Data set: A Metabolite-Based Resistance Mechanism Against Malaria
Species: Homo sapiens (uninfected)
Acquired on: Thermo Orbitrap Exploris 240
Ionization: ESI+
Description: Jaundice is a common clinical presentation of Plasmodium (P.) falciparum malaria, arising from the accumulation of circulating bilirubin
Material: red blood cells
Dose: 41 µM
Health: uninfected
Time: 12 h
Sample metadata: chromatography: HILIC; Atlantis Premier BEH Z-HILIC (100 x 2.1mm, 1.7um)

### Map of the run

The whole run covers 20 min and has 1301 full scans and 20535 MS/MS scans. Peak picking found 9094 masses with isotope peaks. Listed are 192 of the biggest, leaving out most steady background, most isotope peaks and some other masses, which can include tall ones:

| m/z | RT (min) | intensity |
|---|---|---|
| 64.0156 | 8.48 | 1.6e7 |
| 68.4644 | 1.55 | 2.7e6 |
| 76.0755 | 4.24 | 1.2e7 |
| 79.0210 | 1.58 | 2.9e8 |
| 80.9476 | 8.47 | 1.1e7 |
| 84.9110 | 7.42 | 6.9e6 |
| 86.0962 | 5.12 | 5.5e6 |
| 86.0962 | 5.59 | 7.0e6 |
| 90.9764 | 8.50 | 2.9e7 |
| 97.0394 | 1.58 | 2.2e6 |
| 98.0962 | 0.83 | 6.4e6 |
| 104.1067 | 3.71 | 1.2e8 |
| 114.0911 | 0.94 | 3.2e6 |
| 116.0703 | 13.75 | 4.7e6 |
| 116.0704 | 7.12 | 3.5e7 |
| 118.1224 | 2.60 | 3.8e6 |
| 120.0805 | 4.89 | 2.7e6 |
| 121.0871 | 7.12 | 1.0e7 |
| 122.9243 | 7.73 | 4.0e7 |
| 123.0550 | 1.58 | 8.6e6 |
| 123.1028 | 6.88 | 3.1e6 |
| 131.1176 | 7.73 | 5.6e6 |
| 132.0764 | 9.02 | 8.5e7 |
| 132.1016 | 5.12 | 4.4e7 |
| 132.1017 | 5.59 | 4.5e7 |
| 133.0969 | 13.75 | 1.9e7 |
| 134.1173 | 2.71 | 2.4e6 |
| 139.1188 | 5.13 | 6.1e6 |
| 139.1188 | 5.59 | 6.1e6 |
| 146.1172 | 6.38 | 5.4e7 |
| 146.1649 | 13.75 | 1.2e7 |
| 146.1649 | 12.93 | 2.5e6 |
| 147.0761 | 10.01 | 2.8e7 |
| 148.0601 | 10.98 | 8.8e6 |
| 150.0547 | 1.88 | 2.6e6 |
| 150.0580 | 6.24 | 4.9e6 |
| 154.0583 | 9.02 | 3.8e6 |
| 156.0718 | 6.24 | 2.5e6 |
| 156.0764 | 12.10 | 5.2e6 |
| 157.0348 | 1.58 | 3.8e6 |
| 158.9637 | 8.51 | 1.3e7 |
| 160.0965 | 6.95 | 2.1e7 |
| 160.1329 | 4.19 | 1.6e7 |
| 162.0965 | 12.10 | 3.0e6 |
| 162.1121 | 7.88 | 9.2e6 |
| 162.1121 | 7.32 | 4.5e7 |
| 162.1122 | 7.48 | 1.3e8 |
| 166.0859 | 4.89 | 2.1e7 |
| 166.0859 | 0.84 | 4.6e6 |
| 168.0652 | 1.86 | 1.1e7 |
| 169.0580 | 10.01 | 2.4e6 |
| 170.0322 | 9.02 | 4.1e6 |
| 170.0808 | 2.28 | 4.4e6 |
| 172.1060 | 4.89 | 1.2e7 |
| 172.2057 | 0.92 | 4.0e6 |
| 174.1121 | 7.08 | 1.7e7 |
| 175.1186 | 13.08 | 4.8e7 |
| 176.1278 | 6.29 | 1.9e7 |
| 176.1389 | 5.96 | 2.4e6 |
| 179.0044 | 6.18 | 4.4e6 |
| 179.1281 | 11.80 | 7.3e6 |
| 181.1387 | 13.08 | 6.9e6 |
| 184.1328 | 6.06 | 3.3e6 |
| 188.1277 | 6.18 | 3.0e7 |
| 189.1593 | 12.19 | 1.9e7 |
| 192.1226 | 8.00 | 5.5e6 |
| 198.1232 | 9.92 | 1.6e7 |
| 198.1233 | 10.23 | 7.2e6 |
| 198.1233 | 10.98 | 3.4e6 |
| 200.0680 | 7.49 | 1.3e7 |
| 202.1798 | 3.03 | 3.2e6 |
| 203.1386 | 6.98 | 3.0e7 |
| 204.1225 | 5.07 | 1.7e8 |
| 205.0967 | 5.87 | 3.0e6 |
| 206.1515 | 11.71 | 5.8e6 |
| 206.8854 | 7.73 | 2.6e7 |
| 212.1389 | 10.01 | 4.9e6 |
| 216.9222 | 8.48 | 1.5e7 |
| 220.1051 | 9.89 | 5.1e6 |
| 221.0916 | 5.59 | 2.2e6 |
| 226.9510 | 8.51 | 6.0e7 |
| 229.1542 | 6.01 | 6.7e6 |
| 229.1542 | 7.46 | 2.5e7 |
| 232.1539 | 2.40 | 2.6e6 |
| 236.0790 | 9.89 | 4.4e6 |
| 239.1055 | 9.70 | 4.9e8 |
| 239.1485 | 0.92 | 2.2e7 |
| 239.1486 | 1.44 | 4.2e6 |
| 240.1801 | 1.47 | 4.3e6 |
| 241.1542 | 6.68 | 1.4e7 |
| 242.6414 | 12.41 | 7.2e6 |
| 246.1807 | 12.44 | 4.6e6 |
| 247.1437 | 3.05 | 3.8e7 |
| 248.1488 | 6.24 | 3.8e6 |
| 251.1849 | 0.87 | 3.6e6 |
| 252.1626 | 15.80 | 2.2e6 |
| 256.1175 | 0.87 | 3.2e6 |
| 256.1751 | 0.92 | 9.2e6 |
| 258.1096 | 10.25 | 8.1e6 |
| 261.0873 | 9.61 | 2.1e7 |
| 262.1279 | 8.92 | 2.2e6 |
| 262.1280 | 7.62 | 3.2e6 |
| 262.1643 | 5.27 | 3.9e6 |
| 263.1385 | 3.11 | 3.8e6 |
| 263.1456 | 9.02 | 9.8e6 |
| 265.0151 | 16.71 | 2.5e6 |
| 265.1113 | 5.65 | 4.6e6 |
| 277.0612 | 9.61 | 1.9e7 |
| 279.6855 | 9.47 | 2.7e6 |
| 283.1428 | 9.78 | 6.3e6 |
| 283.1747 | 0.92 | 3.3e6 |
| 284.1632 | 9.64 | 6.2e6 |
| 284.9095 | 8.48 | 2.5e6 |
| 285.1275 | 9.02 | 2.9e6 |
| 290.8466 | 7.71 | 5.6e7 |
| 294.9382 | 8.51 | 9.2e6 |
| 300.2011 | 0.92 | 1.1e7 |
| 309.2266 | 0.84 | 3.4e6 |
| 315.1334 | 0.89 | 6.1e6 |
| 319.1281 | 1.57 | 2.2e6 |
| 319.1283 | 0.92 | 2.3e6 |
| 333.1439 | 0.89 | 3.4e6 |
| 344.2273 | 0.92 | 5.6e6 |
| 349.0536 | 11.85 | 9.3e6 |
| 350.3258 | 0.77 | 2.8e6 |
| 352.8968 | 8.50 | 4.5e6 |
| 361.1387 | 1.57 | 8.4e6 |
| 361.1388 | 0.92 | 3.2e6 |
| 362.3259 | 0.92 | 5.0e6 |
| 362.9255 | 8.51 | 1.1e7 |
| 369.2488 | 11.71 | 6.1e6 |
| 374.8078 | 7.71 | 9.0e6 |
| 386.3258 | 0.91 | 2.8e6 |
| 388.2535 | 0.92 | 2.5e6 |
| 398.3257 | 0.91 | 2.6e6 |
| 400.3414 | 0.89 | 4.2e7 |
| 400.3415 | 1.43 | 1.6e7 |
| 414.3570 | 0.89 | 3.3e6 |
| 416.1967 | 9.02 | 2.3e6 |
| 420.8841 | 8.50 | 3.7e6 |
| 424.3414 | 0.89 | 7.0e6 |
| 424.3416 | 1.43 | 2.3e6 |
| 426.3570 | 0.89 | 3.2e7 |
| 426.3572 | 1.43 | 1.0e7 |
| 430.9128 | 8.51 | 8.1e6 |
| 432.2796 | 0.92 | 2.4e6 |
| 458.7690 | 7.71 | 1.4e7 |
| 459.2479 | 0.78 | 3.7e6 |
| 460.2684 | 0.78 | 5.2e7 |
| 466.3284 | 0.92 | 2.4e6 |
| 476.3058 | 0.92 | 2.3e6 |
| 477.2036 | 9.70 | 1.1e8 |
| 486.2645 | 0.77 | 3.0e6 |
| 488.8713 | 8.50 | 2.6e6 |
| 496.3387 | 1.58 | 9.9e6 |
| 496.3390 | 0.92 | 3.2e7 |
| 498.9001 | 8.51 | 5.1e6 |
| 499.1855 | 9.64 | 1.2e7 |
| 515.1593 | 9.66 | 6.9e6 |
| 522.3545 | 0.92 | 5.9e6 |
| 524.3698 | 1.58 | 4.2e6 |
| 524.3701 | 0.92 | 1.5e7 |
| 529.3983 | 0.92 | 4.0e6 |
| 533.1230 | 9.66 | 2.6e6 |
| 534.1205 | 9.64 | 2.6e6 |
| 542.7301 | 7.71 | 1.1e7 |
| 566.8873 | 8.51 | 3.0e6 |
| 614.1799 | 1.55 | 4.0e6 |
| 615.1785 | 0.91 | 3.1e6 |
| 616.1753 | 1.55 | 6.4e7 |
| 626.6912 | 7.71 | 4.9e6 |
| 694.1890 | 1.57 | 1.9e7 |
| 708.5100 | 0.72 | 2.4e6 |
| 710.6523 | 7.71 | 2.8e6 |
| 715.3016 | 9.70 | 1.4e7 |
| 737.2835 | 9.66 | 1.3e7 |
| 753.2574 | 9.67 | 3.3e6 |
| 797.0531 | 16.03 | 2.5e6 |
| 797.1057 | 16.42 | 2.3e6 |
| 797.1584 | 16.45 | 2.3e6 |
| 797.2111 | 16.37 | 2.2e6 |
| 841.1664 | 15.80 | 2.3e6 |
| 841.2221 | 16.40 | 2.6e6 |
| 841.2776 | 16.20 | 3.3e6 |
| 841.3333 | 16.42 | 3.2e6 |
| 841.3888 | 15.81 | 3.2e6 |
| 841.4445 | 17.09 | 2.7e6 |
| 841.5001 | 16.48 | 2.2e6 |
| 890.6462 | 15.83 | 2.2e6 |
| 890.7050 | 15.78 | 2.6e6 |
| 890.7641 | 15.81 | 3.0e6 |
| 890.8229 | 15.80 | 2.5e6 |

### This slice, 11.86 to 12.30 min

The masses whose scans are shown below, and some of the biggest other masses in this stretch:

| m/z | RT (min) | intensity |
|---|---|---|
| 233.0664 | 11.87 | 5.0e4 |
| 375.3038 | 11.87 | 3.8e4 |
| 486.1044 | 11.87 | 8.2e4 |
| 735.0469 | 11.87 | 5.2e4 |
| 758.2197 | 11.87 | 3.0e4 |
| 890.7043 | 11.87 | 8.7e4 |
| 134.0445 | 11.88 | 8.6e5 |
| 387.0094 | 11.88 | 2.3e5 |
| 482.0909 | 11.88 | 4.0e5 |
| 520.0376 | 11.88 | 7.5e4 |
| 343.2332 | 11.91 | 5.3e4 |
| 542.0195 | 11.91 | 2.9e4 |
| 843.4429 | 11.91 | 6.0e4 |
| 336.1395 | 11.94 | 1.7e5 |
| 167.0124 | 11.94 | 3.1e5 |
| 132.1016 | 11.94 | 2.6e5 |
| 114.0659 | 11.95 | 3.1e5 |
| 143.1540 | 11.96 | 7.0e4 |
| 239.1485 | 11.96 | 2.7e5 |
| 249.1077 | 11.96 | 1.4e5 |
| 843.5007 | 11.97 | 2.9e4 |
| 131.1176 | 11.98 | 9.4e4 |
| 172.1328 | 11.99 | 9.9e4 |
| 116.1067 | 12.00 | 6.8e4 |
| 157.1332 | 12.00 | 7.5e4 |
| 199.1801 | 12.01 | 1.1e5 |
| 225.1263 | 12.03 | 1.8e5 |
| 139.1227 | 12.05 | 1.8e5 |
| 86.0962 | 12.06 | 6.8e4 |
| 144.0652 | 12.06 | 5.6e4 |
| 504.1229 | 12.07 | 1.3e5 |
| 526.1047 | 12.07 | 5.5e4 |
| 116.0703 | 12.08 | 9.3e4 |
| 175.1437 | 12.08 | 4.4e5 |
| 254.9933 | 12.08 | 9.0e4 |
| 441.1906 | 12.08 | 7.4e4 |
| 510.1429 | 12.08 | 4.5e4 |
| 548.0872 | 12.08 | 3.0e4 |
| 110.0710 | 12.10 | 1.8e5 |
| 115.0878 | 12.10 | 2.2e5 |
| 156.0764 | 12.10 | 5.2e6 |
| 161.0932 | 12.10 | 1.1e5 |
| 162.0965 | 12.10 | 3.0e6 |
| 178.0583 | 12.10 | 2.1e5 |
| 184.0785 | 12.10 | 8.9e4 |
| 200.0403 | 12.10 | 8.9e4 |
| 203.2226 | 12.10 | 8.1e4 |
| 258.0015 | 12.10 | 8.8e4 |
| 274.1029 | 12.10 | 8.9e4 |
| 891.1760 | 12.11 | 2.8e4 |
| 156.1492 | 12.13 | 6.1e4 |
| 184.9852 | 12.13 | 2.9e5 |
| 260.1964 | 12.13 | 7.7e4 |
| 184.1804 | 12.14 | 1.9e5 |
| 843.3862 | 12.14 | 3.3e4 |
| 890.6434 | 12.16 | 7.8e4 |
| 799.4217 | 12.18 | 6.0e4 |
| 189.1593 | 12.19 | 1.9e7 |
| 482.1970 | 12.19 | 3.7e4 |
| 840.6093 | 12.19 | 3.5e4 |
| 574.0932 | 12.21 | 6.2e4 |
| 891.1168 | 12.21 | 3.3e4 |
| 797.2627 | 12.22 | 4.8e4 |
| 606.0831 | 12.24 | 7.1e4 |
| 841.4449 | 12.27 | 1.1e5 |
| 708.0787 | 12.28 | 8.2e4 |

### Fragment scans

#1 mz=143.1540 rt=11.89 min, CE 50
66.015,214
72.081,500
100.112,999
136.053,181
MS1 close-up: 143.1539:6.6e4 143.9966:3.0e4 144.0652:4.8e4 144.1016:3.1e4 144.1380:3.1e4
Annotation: The ion is C8H19N2+.
Peak formulas, by exact mass:
- 100.112 C6H14N+
- 72.081 C4H10N+

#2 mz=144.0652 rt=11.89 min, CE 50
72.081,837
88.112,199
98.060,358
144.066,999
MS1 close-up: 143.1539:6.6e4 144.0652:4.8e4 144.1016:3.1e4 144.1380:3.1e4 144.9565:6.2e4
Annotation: Ion C6H10NO3+, likely [M+H]+ of C6H9NO3; structure open. The spectrum may be mixed.
Candidates for C6H9NO3 [M+H]+, with the chance of each:
- 0.38 Trimethadione, CN1C(=O)OC(C)(C)C1=O
- 0.62 not listed
Peak formulas, by exact mass:
- 144.066 C6H10NO3+ precursor
- 98.060 C5H8NO+
- 72.081 C4H10N+

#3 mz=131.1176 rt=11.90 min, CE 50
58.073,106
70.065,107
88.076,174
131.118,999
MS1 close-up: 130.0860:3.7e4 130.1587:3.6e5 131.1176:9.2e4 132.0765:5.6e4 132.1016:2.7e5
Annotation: The ion is C6H15N2O+.
Peak formulas, by exact mass:
- 131.118 C6H15N2O+ precursor
- 88.076 C4H10NO+
- 70.065 C4H8N+

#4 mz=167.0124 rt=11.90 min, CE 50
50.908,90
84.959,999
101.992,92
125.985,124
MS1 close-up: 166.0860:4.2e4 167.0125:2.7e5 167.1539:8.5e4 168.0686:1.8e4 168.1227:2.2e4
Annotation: Reads as inorganic or metal-containing ion.

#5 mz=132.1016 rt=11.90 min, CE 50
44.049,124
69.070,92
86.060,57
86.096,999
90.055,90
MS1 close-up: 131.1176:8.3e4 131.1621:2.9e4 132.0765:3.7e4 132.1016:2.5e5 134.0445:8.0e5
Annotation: [M+H]+ of C6H13NO2; probably Leucine, CC(C)CC(N)C(=O)O or a near isomer.
Peak formulas, by exact mass:
- 90.055 C3H8NO2+
- 86.096 C5H12N+
- 86.060 C4H8NO+
- 69.070 C5H9+
- 44.049 C2H6N+

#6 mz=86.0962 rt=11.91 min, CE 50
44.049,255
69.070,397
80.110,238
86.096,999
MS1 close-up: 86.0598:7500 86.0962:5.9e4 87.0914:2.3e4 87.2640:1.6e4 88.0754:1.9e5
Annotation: The ion is C5H12N+. Possibly formed in the source.
Peak formulas, by exact mass:
- 86.096 C5H12N+ precursor
- 69.070 C5H9+
- 44.049 C2H6N+

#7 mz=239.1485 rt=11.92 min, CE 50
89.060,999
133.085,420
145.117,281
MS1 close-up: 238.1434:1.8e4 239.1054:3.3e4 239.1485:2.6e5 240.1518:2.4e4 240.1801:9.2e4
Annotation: Ion C10H23O6+, likely [M+H]+ of C10H22O6; structure open.
Candidates for C10H22O6 [M+H]+, with the chance of each:
- 0.46 pentaethylene glycol, OCCOCCOCCOCCOCCO
- 0.54 not listed
Peak formulas, by exact mass:
- 133.085 C6H13O3+
- 89.060 C4H9O2+

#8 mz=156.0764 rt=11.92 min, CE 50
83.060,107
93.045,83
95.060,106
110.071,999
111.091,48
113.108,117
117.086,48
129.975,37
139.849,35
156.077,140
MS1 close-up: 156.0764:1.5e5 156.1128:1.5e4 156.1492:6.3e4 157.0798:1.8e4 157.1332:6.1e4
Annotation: [M+H]+ of C6H9N3O2, probably histidine, NC(Cc1c[nH]cn1)C(=O)O. Likely class: Carboxylic acids and derivatives.
Candidates for C6H9N3O2 [M+H]+, with the chance of each:
- 0.88 histidine, NC(Cc1c[nH]cn1)C(=O)O
- 0.12 not listed
Peak formulas, by exact mass:
- 156.077 C6H10N3O2+ precursor
- 110.071 C5H8N3+ histidine immonium
- 95.060 C5H7N2+
- 93.045 C5H5N2+
- 83.060 C4H7N2+ (*Cc1c[nH]cn1)

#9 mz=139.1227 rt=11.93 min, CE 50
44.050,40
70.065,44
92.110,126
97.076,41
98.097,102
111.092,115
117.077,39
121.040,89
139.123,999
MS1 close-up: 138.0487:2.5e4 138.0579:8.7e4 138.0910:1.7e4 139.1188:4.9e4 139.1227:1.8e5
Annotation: The ion is C8H15N2+.
Peak formulas, by exact mass:
- 139.123 C8H15N2+ precursor
- 111.092 C6H11N2+
- 98.097 C6H12N+
- 97.076 C5H9N2+
- 70.065 C4H8N+
- 44.050 C2H6N+

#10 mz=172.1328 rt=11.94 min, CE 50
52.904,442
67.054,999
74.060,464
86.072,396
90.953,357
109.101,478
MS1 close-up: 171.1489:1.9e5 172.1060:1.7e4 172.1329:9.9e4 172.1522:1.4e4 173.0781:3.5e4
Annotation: The ion is C9H18NO2+.
Candidates for C9H17NO2 [M+H]+, with the chance of each:
- 0.20 1-Amino-4-ethylcyclohexanecarboxylic acid, CCC1CCC(N)(C(=O)O)CC1
- 0.80 not listed
Peak formulas, by exact mass:
- 109.101 C8H13+
- 74.060 C3H8NO+
- 67.054 C5H7+

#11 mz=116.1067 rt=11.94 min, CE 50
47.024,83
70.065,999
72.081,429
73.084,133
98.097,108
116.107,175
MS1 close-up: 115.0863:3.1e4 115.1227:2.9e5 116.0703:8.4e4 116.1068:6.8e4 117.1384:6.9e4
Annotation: The ion is C6H14NO+.
Peak formulas, by exact mass:
- 116.107 C6H14NO+ precursor
- 98.097 C6H12N+
- 72.081 C4H10N+
- 70.065 C4H8N+

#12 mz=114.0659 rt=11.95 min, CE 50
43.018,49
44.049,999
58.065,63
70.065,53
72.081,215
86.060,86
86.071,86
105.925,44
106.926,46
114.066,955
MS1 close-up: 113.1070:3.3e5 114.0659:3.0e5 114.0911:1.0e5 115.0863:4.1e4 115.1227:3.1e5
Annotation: [M+H]+ of C4H7N3O, probably Creatinine, CN1CC(=O)NC1=N. Likely class: Carboxylic acids and derivatives.
Candidates for C4H7N3O [M+H]+, with the chance of each:
- 0.87 Creatinine, CN1CC(=O)NC1=N
- 0.13 not listed
Peak formulas, by exact mass:
- 114.066 C4H8N3O+ precursor
- 86.071 C3H8N3+
- 58.065 C3H8N+
- 44.049 C2H6N+
- 43.018 C2H3O+

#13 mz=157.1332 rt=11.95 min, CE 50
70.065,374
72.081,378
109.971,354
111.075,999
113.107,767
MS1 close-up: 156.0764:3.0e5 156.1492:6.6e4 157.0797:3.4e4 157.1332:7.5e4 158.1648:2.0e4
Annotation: Tentative composition C8H17N2O+.
Peak formulas, by exact mass:
- 113.107 C6H13N2+
- 72.081 C4H10N+
- 70.065 C4H8N+

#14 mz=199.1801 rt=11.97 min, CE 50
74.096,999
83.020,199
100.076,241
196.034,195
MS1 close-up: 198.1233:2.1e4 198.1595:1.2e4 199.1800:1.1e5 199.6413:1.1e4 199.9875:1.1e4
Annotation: Ion C11H23N2O+, likely [M+H]+ of C11H22N2O; structure open. Likely class: Organic carbonic acids and derivatives.
Candidates for C11H22N2O [M+H]+, with the chance of each:
- 0.37 3-cyclohexyl-1,1-diethylurea, CCN(CC)C(=O)NC1CCCCC1
- 0.63 not listed
Peak formulas, by exact mass:
- 100.076 C5H10NO+
- 74.096 C4H12N+

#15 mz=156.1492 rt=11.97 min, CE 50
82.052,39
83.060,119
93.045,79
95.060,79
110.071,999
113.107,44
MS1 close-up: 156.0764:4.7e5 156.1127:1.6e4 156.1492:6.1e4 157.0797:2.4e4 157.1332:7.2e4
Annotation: Tentative composition C8H18N3+. Some main peaks are unassigned, so the spectrum may be mixed. The spectrum may be mixed.

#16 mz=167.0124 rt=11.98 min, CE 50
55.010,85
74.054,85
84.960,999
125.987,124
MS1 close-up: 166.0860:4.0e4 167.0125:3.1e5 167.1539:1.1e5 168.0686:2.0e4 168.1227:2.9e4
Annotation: Reads as inorganic or metal-containing ion.

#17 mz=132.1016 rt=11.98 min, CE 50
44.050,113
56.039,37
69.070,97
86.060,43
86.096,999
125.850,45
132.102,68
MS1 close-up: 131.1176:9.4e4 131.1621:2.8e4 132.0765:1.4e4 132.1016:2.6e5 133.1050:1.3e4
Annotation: [M+H]+ of C6H13NO2; probably Leucine, CC(C)CC(N)C(=O)O or a near isomer.
Peak formulas, by exact mass:
- 132.102 C6H14NO2+ precursor
- 86.096 C5H12N+
- 86.060 C4H8NO+
- 69.070 C5H9+
- 44.050 C2H6N+

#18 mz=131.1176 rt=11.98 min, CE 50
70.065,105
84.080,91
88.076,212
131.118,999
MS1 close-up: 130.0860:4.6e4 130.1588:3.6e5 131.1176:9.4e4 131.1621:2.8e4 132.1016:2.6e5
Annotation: Ion C6H15N2O+, likely [M+H]+ of C6H14N2O; structure open.
Candidates for C6H14N2O [M+H]+, with the chance of each:
- 0.15 1-Piperazineethanol, OCCN1CCNCC1
- 0.85 not listed
Peak formulas, by exact mass:
- 131.118 C6H15N2O+ precursor
- 88.076 C4H10NO+
- 84.080 C5H10N+
- 70.065 C4H8N+

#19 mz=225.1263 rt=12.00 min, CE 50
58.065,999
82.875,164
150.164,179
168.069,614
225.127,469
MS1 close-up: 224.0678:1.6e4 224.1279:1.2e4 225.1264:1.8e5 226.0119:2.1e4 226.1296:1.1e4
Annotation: Ion C8H21N2O3S+, likely [M+H]+ of C8H20N2O3S; structure open.
Peak formulas, by exact mass:
- 225.127 C8H21N2O3S+ precursor
- 168.069 C5H14NO3S+
- 58.065 C3H8N+

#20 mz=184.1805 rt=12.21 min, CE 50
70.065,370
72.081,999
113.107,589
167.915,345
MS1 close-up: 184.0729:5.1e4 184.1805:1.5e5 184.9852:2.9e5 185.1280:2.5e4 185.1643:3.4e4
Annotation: Ion C10H22N3+, likely [M+H]+ of C10H21N3; structure open.
Candidates for C10H21N3 [M+H]+, with the chance of each:
- 0.07 CN(C)CCN(C)C1C=CNCC1 (in silico)
- 0.04 N'-(3,4,5,6-tetrahydro-2H-azepin-7-yl)butane-1,4-diamine, NCCCCNC1=NCCCCC1
- 0.89 not listed
Peak formulas, by exact mass:
- 113.107 C6H13N2+
- 72.081 C4H10N+
- 70.065 C4H8N+

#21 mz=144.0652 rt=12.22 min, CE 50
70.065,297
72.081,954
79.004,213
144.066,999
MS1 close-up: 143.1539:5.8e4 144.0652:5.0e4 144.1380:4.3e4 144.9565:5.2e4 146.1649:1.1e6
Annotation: [M+H]+ of C6H9NO3; best candidate, uncertain: Trimethadione, CN1C(=O)OC(C)(C)C1=O. The spectrum may be mixed.
Candidates for C6H9NO3 [M+H]+, with the chance of each:
- 0.65 Trimethadione, CN1C(=O)OC(C)(C)C1=O
- 0.04 4-ethyl-3-methyl-1,3-oxazolidine-2,5-dione, CCC1C(=O)OC(=O)N1C
- 0.03 3-amino-3,4-dimethyloxolane-2,5-dione, CC1C(=O)OC(=O)C1(C)N
- 0.28 not listed
Peak formulas, by exact mass:
- 144.066 C6H10NO3+ precursor
- 72.081 C4H10N+
- 70.065 C4H8N+

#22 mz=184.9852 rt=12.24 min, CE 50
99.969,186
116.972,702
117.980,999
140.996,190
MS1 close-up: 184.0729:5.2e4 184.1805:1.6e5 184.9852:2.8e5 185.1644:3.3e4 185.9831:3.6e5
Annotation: Reads as inorganic or metal-containing ion.

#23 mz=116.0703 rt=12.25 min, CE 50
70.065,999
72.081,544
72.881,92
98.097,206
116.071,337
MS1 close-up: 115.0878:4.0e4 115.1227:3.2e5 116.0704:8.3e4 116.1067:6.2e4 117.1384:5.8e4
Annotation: Ion C5H10NO2+, likely [M+H]+ of C5H9NO2; structure open.
Candidates for C5H9NO2 [M+H]+, with the chance of each:
- 0.07 3-amino-5-methyloxolan-2-one, CC1CC(N)C(=O)O1
- 0.03 Proline, O=C(O)C1CCCN1
- 0.90 not listed
Peak formulas, by exact mass:
- 116.071 C5H10NO2+ precursor
- 72.081 C4H10N+
- 70.065 C4H8N+

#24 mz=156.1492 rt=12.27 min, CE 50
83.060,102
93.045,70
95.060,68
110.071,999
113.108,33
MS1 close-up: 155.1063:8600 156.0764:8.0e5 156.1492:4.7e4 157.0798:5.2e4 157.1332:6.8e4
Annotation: Tentative composition C8H18N3+. Some main peaks are unassigned, so the spectrum may be mixed. The spectrum may be mixed.

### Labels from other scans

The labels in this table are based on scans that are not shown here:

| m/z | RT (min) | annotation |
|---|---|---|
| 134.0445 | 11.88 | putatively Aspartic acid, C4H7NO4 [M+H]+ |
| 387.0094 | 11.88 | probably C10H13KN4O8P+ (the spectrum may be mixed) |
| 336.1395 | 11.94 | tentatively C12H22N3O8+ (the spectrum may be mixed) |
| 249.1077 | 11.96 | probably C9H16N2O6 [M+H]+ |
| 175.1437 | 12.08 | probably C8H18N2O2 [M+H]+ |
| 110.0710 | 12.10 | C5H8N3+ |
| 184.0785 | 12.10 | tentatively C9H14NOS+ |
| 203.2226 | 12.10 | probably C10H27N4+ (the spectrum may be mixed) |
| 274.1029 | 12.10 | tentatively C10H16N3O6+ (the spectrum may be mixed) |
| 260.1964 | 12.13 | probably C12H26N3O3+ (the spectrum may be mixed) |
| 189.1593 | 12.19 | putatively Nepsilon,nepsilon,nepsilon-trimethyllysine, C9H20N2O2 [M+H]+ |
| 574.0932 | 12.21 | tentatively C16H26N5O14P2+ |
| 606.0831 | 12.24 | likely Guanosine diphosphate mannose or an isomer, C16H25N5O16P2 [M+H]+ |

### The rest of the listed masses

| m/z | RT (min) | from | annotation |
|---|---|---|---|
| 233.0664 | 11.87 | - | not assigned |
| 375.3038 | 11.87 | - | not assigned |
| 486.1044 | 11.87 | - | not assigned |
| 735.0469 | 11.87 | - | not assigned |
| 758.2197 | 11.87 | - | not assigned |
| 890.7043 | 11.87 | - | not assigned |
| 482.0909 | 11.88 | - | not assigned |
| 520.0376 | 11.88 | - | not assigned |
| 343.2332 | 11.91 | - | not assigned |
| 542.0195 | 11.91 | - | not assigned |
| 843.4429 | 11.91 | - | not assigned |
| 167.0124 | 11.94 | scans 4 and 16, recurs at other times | probably an inorganic or metal-containing ion (perhaps background, or a peak's tail) |
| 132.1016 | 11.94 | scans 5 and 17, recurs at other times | likely Leucine or an isomer, C6H13NO2 [M+H]+ (perhaps background, or a peak's tail) |
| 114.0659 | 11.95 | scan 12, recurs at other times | likely Creatinine, C4H7N3O [M+H]+ (perhaps background, or a peak's tail) |
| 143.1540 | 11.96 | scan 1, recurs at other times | C8H19N2+ (perhaps background, or a peak's tail) |
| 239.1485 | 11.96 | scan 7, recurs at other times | probably C10H22O6 [M+H]+ (perhaps background, or a peak's tail) |
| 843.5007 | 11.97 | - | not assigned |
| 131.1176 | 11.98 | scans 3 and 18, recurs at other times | probably C6H14N2O [M+H]+ (perhaps background, or a peak's tail) |
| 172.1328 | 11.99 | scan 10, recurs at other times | C9H18NO2+ (perhaps background, or a peak's tail) |
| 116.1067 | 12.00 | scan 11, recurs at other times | C6H14NO+ (perhaps background, or a peak's tail) |
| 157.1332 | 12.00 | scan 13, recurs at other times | tentatively C8H17N2O+ (perhaps background, or a peak's tail) |
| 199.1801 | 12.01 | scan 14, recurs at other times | probably C11H22N2O [M+H]+ (perhaps background, or a peak's tail) |
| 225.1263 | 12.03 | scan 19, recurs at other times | probably C8H20N2O3S [M+H]+ (perhaps background, or a peak's tail) |
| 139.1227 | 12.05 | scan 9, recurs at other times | C8H15N2+ (perhaps background, or a peak's tail) |
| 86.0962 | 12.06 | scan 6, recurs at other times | C5H12N+ (perhaps background, or a peak's tail) |
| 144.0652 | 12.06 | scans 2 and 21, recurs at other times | tentatively Trimethadione, C6H9NO3 [M+H]+ (the spectrum may be mixed) (perhaps background, or a peak's tail) |
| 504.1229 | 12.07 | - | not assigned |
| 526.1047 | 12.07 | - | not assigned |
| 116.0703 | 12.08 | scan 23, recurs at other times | probably C5H9NO2 [M+H]+ (perhaps background, or a peak's tail) |
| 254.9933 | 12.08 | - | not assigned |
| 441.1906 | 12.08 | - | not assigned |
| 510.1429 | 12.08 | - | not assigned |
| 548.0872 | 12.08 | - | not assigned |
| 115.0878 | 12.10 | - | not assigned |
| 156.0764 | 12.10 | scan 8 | likely histidine, C6H9N3O2 [M+H]+ |
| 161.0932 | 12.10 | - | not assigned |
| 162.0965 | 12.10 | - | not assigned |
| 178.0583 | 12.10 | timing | probably [M+Na]+ of the molecule that gives 156.0764 (likely histidine) |
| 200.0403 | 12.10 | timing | probably [M+2Na-H]+ of the molecule that gives 156.0764 (likely histidine) |
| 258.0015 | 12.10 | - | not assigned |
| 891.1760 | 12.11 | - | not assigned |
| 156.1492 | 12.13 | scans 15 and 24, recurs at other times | tentatively C8H18N3+ (the spectrum may be mixed) (perhaps background, or a peak's tail) |
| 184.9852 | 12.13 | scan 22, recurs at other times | probably an inorganic or metal-containing ion (perhaps background, or a peak's tail) |
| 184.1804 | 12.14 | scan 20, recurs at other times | probably C10H21N3 [M+H]+ (perhaps background, or a peak's tail) |
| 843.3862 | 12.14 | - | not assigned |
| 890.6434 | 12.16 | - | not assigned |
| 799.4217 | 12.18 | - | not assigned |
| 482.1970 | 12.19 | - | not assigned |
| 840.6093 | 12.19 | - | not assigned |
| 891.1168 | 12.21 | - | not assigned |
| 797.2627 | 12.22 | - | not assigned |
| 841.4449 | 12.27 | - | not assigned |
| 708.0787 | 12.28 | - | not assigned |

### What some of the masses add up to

- At 12.10 min, 3 masses probably come from one molecule, likely histidine (C6H9N3O2): 156.0764 [M+H]+, 178.0583 [M+Na]+ and 200.0403 [M+2Na-H]+.